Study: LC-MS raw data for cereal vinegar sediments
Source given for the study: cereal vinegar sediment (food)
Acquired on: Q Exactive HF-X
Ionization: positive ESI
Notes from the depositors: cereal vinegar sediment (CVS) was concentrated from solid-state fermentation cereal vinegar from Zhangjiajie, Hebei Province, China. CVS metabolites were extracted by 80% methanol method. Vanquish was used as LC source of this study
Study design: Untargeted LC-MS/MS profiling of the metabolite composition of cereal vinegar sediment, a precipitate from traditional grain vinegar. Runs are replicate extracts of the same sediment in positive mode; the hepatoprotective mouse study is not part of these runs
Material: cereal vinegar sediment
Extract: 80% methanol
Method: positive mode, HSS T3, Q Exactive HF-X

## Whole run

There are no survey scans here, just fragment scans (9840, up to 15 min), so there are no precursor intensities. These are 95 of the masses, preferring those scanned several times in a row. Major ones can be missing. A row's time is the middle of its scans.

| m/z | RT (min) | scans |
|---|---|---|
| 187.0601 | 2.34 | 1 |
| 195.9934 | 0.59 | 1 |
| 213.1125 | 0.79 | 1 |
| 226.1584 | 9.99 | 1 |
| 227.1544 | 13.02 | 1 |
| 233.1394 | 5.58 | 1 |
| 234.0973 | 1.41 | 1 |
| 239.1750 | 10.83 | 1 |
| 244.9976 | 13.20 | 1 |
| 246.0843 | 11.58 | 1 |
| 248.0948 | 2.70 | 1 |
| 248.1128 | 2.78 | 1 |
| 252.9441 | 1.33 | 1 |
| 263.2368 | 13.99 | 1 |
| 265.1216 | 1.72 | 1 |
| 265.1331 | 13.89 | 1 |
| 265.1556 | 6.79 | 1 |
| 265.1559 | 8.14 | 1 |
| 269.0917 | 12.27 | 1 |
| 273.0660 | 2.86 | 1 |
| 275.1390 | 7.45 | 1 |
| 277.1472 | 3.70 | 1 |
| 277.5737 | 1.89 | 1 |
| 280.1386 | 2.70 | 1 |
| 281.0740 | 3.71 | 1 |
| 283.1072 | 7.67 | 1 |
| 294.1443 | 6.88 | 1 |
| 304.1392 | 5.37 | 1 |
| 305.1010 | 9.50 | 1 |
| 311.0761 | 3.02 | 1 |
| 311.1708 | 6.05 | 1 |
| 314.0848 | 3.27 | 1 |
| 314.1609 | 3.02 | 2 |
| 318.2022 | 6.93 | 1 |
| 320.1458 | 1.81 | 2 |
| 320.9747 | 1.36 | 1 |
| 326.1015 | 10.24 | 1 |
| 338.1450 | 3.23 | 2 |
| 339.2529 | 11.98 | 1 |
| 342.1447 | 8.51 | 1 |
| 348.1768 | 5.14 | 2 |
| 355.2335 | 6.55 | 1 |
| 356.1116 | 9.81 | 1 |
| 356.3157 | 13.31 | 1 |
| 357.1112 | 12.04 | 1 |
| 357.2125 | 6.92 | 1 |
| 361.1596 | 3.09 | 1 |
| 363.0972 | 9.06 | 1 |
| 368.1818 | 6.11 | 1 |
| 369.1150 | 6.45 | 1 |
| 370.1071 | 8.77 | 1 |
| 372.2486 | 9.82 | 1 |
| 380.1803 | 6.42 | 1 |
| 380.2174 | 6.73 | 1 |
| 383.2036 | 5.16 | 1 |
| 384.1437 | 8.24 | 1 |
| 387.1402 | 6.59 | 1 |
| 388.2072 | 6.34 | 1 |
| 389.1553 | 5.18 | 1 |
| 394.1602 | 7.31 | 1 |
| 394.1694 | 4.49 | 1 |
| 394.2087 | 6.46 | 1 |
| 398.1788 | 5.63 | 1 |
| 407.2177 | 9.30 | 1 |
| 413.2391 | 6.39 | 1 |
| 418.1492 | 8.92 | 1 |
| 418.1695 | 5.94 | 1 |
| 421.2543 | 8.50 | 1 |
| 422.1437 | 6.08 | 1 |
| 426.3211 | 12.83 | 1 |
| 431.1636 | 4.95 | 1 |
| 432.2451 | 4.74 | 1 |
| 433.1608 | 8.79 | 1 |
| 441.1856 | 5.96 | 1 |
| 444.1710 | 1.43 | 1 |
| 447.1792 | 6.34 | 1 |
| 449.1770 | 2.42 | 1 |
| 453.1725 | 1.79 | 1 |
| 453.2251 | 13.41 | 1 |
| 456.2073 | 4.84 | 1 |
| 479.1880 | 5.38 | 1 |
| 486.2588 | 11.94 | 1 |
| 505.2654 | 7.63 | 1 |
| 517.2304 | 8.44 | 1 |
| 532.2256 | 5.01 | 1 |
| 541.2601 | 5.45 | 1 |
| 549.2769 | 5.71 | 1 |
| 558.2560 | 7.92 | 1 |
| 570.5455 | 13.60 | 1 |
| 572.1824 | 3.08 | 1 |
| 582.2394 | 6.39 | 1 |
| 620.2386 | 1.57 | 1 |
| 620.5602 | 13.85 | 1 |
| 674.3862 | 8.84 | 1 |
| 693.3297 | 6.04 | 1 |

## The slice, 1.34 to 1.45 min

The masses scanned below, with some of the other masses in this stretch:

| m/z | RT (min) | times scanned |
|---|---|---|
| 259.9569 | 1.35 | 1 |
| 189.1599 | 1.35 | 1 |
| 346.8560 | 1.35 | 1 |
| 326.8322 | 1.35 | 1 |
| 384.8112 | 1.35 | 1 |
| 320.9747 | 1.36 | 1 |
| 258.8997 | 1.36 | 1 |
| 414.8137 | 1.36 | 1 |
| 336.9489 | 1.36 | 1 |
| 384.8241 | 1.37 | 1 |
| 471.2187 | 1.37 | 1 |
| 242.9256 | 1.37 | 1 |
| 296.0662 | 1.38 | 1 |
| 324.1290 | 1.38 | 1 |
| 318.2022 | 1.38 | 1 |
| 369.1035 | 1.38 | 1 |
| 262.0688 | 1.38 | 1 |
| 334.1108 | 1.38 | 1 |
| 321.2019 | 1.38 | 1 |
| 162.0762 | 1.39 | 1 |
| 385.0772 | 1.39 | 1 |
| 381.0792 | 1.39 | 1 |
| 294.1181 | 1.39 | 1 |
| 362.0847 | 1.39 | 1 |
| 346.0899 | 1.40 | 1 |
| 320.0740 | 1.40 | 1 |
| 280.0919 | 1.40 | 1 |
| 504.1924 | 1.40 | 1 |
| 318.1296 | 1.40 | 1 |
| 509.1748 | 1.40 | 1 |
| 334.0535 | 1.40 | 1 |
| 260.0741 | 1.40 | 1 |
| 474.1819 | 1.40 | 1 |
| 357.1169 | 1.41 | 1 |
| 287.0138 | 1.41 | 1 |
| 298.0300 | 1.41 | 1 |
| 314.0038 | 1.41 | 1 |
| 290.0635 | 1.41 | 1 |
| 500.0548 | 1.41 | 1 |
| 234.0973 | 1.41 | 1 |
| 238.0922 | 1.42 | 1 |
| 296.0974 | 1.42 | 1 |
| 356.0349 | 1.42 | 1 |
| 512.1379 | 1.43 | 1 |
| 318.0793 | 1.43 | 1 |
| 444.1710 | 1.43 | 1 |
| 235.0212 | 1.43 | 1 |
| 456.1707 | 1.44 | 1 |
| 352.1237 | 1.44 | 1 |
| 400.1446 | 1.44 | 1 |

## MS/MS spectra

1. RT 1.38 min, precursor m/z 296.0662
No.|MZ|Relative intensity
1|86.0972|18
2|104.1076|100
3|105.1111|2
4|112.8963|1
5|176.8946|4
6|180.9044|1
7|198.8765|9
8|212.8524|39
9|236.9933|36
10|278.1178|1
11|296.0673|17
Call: Likely Glycero-3-phosphocholine, C[N+](C)(C)CCOP(=O)([O-])OCC(O)CO (C8H20NO6P, [M+K]+). Confidence 0.75.
Peak formulas, by exact mass:
296.0673: C8H20KNO6P+ precursor
236.9933: C5H11KO6P+ (loss of C3H9N)
104.1076: C5H14NO+ choline
86.0972: C5H12N+
Structure candidates for C8H20NO6P [M+K]+, most likely first:
Glycero-3-phosphocholine, C[N+](C)(C)CCOP(=O)([O-])OCC(O)CO, p=0.75
none of these, p=0.25

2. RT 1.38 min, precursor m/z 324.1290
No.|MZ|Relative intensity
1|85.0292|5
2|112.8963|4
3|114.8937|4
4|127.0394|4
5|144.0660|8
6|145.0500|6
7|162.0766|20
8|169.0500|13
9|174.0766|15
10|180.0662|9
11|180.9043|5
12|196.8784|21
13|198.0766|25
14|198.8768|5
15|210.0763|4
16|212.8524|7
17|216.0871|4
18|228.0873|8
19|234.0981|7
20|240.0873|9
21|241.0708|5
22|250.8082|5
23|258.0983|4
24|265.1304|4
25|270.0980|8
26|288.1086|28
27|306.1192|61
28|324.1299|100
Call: Ion formula C12H22NO9+; adduct and structure open. Confidence 0.99.
Peak formulas, by exact mass:
324.1299: C12H22NO9+ precursor
306.1192: C12H20NO8+ (loss of H2O)
288.1086: C12H18NO7+ (loss of 2 H2O)
270.0980: C12H16NO6+ (loss of 3 H2O)
265.1304: C11H21O7+ (loss of CHNO2)
258.0983: C11H16NO6+
241.0708: C11H13O6+
240.0873: C11H14NO5+
234.0981: C9H16NO6+ (loss of C3H6O3)
228.0873: C10H14NO5+
216.0871: C9H14NO5+ (loss of C3H8O4)
210.0763: C10H12NO4+
198.0766: C9H12NO4+
180.0662: C9H10NO3+
174.0766: C7H12NO4+ (loss of C5H10O5)
169.0500: C8H9O4+
162.0766: C6H12NO4+ (loss of C6H10O5)
145.0500: C6H9O4+ (loss of C6H13NO5)
144.0660: C6H10NO3+ (loss of C6H12O6)
127.0394: C6H7O3+ (loss of C6H15NO6)
85.0292: C4H5O2+

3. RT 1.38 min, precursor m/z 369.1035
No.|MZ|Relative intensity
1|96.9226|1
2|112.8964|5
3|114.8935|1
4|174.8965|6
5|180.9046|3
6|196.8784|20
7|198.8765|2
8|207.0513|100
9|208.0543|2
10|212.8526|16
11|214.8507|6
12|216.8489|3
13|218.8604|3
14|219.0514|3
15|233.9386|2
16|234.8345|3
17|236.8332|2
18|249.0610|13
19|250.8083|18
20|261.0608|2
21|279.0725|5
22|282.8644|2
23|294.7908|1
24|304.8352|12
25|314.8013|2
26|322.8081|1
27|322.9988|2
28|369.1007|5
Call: Ion formula C12H23KN2NaO7+; adduct and structure open. This ion alone may not settle the call. Confidence 0.94.
Peak formulas, by exact mass:
279.0725: C9H17KN2NaO4+ (loss of C3H6O3)
207.0513: C6H13KN2NaO2+ (loss of C6H10O5)

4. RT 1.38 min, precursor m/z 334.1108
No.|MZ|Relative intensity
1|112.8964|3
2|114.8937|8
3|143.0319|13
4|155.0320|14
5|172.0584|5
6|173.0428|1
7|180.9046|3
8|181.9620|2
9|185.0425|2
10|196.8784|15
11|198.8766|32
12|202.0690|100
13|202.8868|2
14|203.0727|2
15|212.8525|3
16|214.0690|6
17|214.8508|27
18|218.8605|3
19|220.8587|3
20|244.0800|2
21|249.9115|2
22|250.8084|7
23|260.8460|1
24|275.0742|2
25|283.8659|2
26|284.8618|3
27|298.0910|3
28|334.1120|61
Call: Ion C11H21NNaO9+, likely [M+Na]+ of C11H21NO9; structure open. Confidence 0.98.
Peak formulas, by exact mass:
334.1120: C11H21NNaO9+ precursor
214.0690: C7H13NNaO5+ (loss of C4H8O4)
202.0690: C6H13NNaO5+ (loss of C5H8O4)
172.0584: C5H11NNaO4+ (loss of C6H10O5)
155.0320: C5H8NaO4+ (loss of C6H13NO5)
143.0319: C4H8NaO4+ (loss of C7H13NO5)

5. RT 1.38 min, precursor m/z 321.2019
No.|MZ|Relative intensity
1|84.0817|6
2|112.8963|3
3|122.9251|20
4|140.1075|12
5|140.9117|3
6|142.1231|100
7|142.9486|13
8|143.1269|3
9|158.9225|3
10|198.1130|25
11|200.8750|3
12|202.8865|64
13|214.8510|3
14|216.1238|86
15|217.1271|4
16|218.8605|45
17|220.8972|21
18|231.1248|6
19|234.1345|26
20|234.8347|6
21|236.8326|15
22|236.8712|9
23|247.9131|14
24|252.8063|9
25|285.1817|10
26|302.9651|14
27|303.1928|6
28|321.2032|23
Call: Ion C14H29N2O6+, likely [M+H]+ of C14H28N2O6; structure open. Confidence 0.72.
Peak formulas, by exact mass:
321.2032: C14H29N2O6+ precursor
303.1928: C14H27N2O5+ (loss of H2O)
285.1817: C14H25N2O4+ (loss of 2 H2O)
234.1345: C10H20NO5+ (loss of C4H9NO)
216.1238: C10H18NO4+ (loss of C4H11NO2)
142.1231: C8H16NO+ (loss of C6H13NO5)
140.1075: C8H14NO+ (loss of C6H15NO5)
84.0817: C5H10N+

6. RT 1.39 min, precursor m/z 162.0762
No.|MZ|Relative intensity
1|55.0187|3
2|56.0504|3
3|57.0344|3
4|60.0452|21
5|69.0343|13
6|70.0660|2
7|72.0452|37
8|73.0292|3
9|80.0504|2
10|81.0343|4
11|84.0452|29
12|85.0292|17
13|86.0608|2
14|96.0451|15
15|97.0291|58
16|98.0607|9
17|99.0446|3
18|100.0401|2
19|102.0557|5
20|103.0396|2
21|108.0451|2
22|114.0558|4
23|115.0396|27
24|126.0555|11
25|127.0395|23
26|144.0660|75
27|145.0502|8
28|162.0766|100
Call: Precursor ion composition C6H12NO4+; no structure assigned.
Peak formulas, by exact mass:
162.0766: C6H12NO4+ precursor
145.0502: C6H9O4+ (loss of NH3)
144.0660: C6H10NO3+ (loss of H2O)
127.0395: C6H7O3+ (loss of H2O + NH3)
126.0555: C6H8NO2+ (loss of 2 H2O)
115.0396: C5H7O3+ (loss of CH5NO)
114.0558: C5H8NO2+ (loss of CH4O2)
102.0557: C4H8NO2+ (loss of C2H4O2)
98.0607: C5H8NO+ (loss of CH2O2 + H2O)
97.0291: C5H5O2+
96.0451: C5H6NO+
85.0292: C4H5O2+ (loss of C2H7NO2)
84.0452: C4H6NO+ (loss of C2H6O3)
81.0343: C5H5O+
72.0452: C3H6NO+ (loss of C3H6O3)
69.0343: C4H5O+ (loss of C2H7NO3)
60.0452: C2H6NO+ (loss of C4H6O3)
56.0504: C3H6N+ (loss of C3H6O4)
55.0187: C3H3O+ (loss of C3H9NO3)

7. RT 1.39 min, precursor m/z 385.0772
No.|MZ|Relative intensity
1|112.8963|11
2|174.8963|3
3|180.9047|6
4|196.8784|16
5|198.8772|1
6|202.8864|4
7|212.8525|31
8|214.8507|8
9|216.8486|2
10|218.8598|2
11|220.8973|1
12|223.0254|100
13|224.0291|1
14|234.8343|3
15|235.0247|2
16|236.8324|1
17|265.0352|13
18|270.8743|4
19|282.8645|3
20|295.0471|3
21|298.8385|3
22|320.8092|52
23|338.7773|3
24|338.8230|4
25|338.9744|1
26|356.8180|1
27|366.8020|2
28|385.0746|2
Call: Reads as inorganic or metal-containing ion. Confidence 0.80.

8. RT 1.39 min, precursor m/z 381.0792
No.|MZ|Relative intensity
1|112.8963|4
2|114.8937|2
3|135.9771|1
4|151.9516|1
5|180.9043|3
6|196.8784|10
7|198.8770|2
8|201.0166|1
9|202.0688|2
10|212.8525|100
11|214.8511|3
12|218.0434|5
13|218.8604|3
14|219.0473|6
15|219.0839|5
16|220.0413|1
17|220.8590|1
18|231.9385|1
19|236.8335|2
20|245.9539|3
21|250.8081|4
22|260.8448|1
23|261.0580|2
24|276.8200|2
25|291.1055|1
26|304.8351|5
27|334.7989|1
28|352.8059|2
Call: Reads as inorganic or metal-containing ion. Confidence 0.80.

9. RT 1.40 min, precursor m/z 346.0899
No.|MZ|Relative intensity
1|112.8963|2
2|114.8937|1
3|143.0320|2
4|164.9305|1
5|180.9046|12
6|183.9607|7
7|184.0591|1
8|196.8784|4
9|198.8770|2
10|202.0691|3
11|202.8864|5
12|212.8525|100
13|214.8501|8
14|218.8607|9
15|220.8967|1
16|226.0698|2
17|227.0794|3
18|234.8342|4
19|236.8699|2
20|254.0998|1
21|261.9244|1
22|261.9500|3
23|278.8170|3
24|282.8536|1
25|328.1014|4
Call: Ion formula probably C12H21KNO8+. This ion alone may not settle the call. Much of the strong signal is not assigned to this ion.

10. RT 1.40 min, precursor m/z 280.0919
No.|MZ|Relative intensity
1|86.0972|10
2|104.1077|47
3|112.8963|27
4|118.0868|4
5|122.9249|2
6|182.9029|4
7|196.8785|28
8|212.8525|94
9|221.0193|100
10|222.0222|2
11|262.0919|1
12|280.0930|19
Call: Elutes with scan 1, and together they fit one molecule, C8H20NO6P, as [M+K]+ there and [M+Na]+ here. From this scan alone: Mass differences fit C3H9N to 221.0193. Fragments with one fitting formula: 86.0972 C5H12N+.

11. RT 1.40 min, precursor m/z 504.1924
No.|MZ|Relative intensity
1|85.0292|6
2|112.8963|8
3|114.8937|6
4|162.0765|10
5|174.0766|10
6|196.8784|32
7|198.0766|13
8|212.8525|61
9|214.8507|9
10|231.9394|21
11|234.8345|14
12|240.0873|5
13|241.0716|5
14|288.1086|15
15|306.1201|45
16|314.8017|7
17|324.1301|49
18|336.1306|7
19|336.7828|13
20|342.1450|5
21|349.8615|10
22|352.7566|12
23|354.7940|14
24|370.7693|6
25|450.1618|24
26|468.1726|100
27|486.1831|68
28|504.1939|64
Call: Ion C18H34NO15+, likely [M+H]+ of C18H33NO15; structure open. Confidence 0.96.
Peak formulas, by exact mass:
504.1939: C18H34NO15+ precursor
486.1831: C18H32NO14+ (loss of H2O)
468.1726: C18H30NO13+ (loss of 2 H2O)
450.1618: C18H28NO12+ (loss of 3 H2O)
336.1306: C13H22NO9+ (loss of C5H12O6)
324.1301: C12H22NO9+ (loss of C6H12O6)
306.1201: C12H20NO8+ (loss of C6H14O7)
241.0716: C11H13O6+
240.0873: C11H14NO5+
198.0766: C9H12NO4+
174.0766: C7H12NO4+
162.0765: C6H12NO4+
85.0292: C4H5O2+

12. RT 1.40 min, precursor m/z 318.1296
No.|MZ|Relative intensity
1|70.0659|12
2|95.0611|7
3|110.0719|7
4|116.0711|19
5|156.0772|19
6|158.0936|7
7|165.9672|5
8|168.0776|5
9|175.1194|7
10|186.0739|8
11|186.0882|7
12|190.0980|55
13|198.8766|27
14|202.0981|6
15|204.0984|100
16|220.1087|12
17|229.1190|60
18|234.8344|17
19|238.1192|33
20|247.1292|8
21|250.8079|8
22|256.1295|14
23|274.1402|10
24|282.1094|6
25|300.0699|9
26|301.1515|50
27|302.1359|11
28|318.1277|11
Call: Ion C12H20N3O7+, likely [M+H]+ of C12H19N3O7; structure open. Confidence 0.82.
Peak formulas, by exact mass:
318.1277: C12H20N3O7+ precursor
282.1094: C12H16N3O5+ (loss of 2 H2O)
274.1402: C11H20N3O5+ (loss of CO2)
256.1295: C11H18N3O4+ (loss of CH2O3)
247.1292: C10H19N2O5+ (loss of C2HNO2)
238.1192: C11H16N3O3+ (loss of CH4O4)
229.1190: C10H17N2O4+ (loss of C2H3NO3)
220.1087: C11H14N3O2+
204.0984: C7H14N3O4+ (loss of C5H6O3)
202.0981: C11H12N3O+
190.0980: C10H12N3O+
186.0882: C7H12N3O3+ (loss of C5H8O4)
186.0739: C3H12N3O6+ (loss of C9H8O)
168.0776: C7H10N3O2+ (loss of C5H10O5)
158.0936: C6H12N3O2+ (loss of C6H8O5)
156.0772: C6H10N3O2+ (loss of C6H10O5)
116.0711: C5H10NO2+
110.0719: C5H8N3+
95.0611: C5H7N2+
70.0659: C4H8N+

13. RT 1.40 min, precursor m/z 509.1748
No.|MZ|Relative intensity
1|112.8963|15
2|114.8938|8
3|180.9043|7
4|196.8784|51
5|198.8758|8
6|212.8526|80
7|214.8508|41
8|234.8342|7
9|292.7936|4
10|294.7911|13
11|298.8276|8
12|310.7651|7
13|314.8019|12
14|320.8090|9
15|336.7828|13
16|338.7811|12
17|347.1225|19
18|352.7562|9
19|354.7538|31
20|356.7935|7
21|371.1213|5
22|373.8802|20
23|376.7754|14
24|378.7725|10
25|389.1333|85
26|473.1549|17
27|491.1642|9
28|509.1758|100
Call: Mass differences fit 2 H2O to 473.1549, C6H10O5 to 347.1225.

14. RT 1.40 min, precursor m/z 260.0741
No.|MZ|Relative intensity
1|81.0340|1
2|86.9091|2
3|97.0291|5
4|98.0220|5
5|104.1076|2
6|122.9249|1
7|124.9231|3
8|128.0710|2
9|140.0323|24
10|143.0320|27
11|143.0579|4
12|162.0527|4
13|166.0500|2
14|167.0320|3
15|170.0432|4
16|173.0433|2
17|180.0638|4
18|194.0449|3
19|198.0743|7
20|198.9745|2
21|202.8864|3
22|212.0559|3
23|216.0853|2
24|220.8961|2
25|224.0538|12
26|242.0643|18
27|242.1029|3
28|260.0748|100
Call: Ion C8H15NNaO7+, likely [M+Na]+ of C8H15NO7; structure open. Confidence 1.00.
Peak formulas, by exact mass:
260.0748: C8H15NNaO7+ precursor
242.0643: C8H13NNaO6+ (loss of H2O)
216.0853: C7H15NNaO5+ (loss of CO2)
198.0743: C7H13NNaO4+ (loss of CH2O3)
180.0638: C7H11NNaO3+ (loss of CH4O4)
173.0433: C5H10NaO5+ (loss of C3H5NO2)
170.0432: C5H9NNaO4+ (loss of C3H6O3)
167.0320: C6H8NaO4+ (loss of C2H7NO3)
166.0500: C8H8NO3+
143.0320: C4H8NaO4+ (loss of C4H7NO3)
140.0323: C4H7NNaO3+ (loss of C4H8O4)
128.0710: C6H10NO2+ (loss of C2H5NaO5)
104.1076: C5H14NO+ (loss of C3HNaO6)
98.0220: C2H5NNaO2+ (loss of C6H10O5)
97.0291: C5H5O2+
81.0340: C5H5O+

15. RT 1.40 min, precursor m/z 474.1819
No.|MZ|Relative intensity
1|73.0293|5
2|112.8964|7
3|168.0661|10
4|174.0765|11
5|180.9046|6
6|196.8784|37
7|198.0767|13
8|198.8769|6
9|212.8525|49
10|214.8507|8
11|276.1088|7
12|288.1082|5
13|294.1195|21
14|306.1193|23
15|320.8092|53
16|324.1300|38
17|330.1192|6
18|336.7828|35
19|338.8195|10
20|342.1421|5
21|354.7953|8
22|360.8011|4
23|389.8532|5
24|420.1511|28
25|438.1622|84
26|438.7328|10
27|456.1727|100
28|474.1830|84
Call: Ion C17H32NO14+, likely [M+H]+ of C17H31NO14; structure open. Confidence 0.93.
Peak formulas, by exact mass:
474.1830: C17H32NO14+ precursor
456.1727: C17H30NO13+ (loss of H2O)
438.1622: C17H28NO12+ (loss of 2 H2O)
420.1511: C17H26NO11+ (loss of 3 H2O)
342.1421: C12H24NO10+ (loss of C5H8O4)
330.1192: C14H20NO8+
324.1300: C12H22NO9+ (loss of C5H10O5)
306.1193: C12H20NO8+ (loss of C5H12O6)
294.1195: C11H20NO8+ (loss of C6H12O6)
276.1088: C11H18NO7+ (loss of C6H14O7)
198.0767: C9H12NO4+
174.0765: C7H12NO4+
168.0661: C8H10NO3+
73.0293: C3H5O2+

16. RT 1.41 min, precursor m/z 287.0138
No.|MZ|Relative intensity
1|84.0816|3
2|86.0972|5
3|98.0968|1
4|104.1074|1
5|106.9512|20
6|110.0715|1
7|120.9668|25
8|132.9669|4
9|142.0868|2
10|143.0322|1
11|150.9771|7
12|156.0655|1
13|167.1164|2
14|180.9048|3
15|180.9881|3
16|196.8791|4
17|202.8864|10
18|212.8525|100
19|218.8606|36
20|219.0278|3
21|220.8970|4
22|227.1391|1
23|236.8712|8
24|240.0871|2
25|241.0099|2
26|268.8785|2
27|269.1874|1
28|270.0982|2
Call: Reads as inorganic or metal-containing ion. Confidence 0.80.

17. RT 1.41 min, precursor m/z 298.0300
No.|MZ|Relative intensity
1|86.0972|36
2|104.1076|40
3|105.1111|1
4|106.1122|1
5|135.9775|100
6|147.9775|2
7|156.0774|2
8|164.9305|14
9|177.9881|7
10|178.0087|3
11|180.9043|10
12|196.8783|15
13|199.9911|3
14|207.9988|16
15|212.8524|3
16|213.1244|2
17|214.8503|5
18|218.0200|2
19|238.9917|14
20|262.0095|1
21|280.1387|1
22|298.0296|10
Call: Ion formula C8H14KNNaO7+; adduct and structure open. This ion alone may not settle the call. Confidence 0.94.
Peak formulas, by exact mass:
298.0296: C8H14KNNaO7+ precursor
207.9988: C5H8KNNaO4+ (loss of C3H6O3)
177.9881: C4H6KNNaO3+ (loss of C4H8O4)
104.1076: C5H14NO+ (loss of C3KNaO6)
86.0972: C5H12N+

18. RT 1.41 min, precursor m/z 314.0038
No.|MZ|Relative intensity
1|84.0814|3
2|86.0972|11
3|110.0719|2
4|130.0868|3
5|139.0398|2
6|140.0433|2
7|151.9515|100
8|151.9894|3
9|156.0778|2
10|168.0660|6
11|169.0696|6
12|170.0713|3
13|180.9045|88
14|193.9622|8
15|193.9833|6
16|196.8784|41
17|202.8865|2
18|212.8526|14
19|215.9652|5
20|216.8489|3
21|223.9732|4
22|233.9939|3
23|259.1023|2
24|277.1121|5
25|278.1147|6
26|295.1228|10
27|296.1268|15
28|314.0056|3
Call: Mass differences fit C6H10O5 to 151.9515. Fragments with one fitting formula: 86.0972 C5H12N+.

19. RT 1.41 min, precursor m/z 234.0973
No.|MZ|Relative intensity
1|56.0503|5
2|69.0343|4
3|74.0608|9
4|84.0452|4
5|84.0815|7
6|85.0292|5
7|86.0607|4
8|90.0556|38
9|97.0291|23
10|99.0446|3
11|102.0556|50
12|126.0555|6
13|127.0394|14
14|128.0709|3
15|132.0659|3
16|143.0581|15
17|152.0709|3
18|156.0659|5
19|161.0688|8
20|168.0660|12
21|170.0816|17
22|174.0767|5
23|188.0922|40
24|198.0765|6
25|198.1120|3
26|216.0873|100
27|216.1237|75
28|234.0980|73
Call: Ion formula C9H16NO6+; adduct and structure open. Confidence 1.00. Class: Carboxylic acids and derivatives.
Peak formulas, by exact mass:
234.0980: C9H16NO6+ precursor
216.0873: C9H14NO5+ (loss of H2O)
198.0765: C9H12NO4+ (loss of 2 H2O)
188.0922: C8H14NO4+ (loss of CH2O2)
174.0767: C7H12NO4+ (loss of C2H4O2)
170.0816: C8H12NO3+ (loss of CH2O2 + H2O)
168.0660: C8H10NO3+
156.0659: C7H10NO3+ (loss of C2H6O3)
127.0394: C6H7O3+ (loss of C3H9NO3)
126.0555: C6H8NO2+ (loss of C3H8O4)
102.0556: C4H8NO2+ (loss of C5H8O4)
97.0291: C5H5O2+ (loss of C4H11NO4)
90.0556: C3H8NO2+ (loss of C6H8O4)
85.0292: C4H5O2+ (loss of C5H11NO4)
84.0815: C5H10N+ (loss of C4H6O6)
84.0452: C4H6NO+ (loss of C5H10O5)
74.0608: C3H8NO+ (loss of C6H8O5)
69.0343: C4H5O+ (loss of C5H11NO5)
56.0503: C3H6N+ (loss of C6H10O6)

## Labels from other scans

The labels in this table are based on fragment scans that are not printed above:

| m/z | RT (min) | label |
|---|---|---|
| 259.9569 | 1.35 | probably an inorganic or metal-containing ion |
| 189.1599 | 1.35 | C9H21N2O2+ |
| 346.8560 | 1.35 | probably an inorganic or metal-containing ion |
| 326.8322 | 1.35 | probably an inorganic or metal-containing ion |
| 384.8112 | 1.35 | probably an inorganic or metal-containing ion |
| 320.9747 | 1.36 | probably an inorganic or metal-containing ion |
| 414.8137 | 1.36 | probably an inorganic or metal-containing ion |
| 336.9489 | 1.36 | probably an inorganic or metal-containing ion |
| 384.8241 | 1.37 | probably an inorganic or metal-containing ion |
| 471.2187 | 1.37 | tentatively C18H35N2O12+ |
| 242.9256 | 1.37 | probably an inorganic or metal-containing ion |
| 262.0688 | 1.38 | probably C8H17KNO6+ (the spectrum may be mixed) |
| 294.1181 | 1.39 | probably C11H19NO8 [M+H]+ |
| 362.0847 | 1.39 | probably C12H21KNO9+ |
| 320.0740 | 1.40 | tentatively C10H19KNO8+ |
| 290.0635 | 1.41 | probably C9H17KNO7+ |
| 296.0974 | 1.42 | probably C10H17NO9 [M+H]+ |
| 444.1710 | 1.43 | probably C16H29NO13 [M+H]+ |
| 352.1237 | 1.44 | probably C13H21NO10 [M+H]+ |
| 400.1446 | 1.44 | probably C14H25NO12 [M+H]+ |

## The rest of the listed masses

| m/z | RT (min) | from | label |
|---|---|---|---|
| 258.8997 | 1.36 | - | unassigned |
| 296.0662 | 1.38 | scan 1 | likely Glycero-3-phosphocholine, C8H20NO6P [M+K]+ |
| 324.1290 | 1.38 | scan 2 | C12H22NO9+ |
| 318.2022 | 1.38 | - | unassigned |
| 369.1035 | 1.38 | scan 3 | probably C12H23KN2NaO7+ |
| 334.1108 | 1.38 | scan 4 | probably C11H21NO9 [M+Na]+ |
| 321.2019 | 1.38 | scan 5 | probably C14H28N2O6 [M+H]+ |
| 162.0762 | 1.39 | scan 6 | C6H12NO4+ |
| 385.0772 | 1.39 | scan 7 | probably an inorganic or metal-containing ion |
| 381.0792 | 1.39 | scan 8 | probably an inorganic or metal-containing ion |
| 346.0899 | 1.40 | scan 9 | tentatively C12H21KNO8+ (the spectrum may be mixed) |
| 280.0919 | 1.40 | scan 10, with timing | probably [M+Na]+ of the molecule that gives 296.0662 (likely Glycero-3-phosphocholine) |
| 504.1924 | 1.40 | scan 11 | probably C18H33NO15 [M+H]+ |
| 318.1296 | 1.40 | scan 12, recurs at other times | probably C12H19N3O7 [M+H]+ (perhaps background, or a peak's tail) |
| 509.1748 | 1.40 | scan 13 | unassigned |
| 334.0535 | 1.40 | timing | probably [M+K]+ of the molecule that gives 296.0974 (C10H17NO9) |
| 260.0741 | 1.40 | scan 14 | probably C8H15NO7 [M+Na]+ |
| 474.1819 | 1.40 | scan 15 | probably C17H31NO14 [M+H]+ |
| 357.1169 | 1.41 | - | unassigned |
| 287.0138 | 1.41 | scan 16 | probably an inorganic or metal-containing ion |
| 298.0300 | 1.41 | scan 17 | probably C8H14KNNaO7+ |
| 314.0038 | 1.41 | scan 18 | unassigned |
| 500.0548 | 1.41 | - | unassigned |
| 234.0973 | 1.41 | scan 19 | C9H16NO6+ |
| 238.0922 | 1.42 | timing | probably [M+H]+ of the molecule that gives 260.0741 (C8H15NO7) |
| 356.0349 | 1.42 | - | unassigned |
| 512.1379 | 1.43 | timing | probably [M+K]+ of the molecule that gives 474.1819 (C17H31NO14) |
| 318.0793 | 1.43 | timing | probably [M+Na]+ of the molecule that gives 296.0974 (C10H17NO9) |
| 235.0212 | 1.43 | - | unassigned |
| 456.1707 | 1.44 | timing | probably [M+H-H2O]+ of the molecule that gives 474.1819 (C17H31NO14) |

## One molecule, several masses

- At 1.38 min, 2 masses probably come from one molecule, likely Glycero-3-phosphocholine (C8H20NO6P): 296.0662 [M+K]+ and 280.0919 [M+Na]+.
- At 1.40 min, 2 masses probably come from one molecule, C8H15NO7: 260.0741 [M+Na]+ and 238.0922 [M+H]+.
- At 1.40 min, 3 masses probably come from one molecule, C17H31NO14: 474.1819 [M+H]+, 512.1379 [M+K]+ and 456.1707 [M+H-H2O]+.
- At 1.42 min, 3 masses probably come from one molecule, C10H17NO9: 296.0974 [M+H]+, 318.0793 [M+Na]+ and 334.0535 [M+K]+.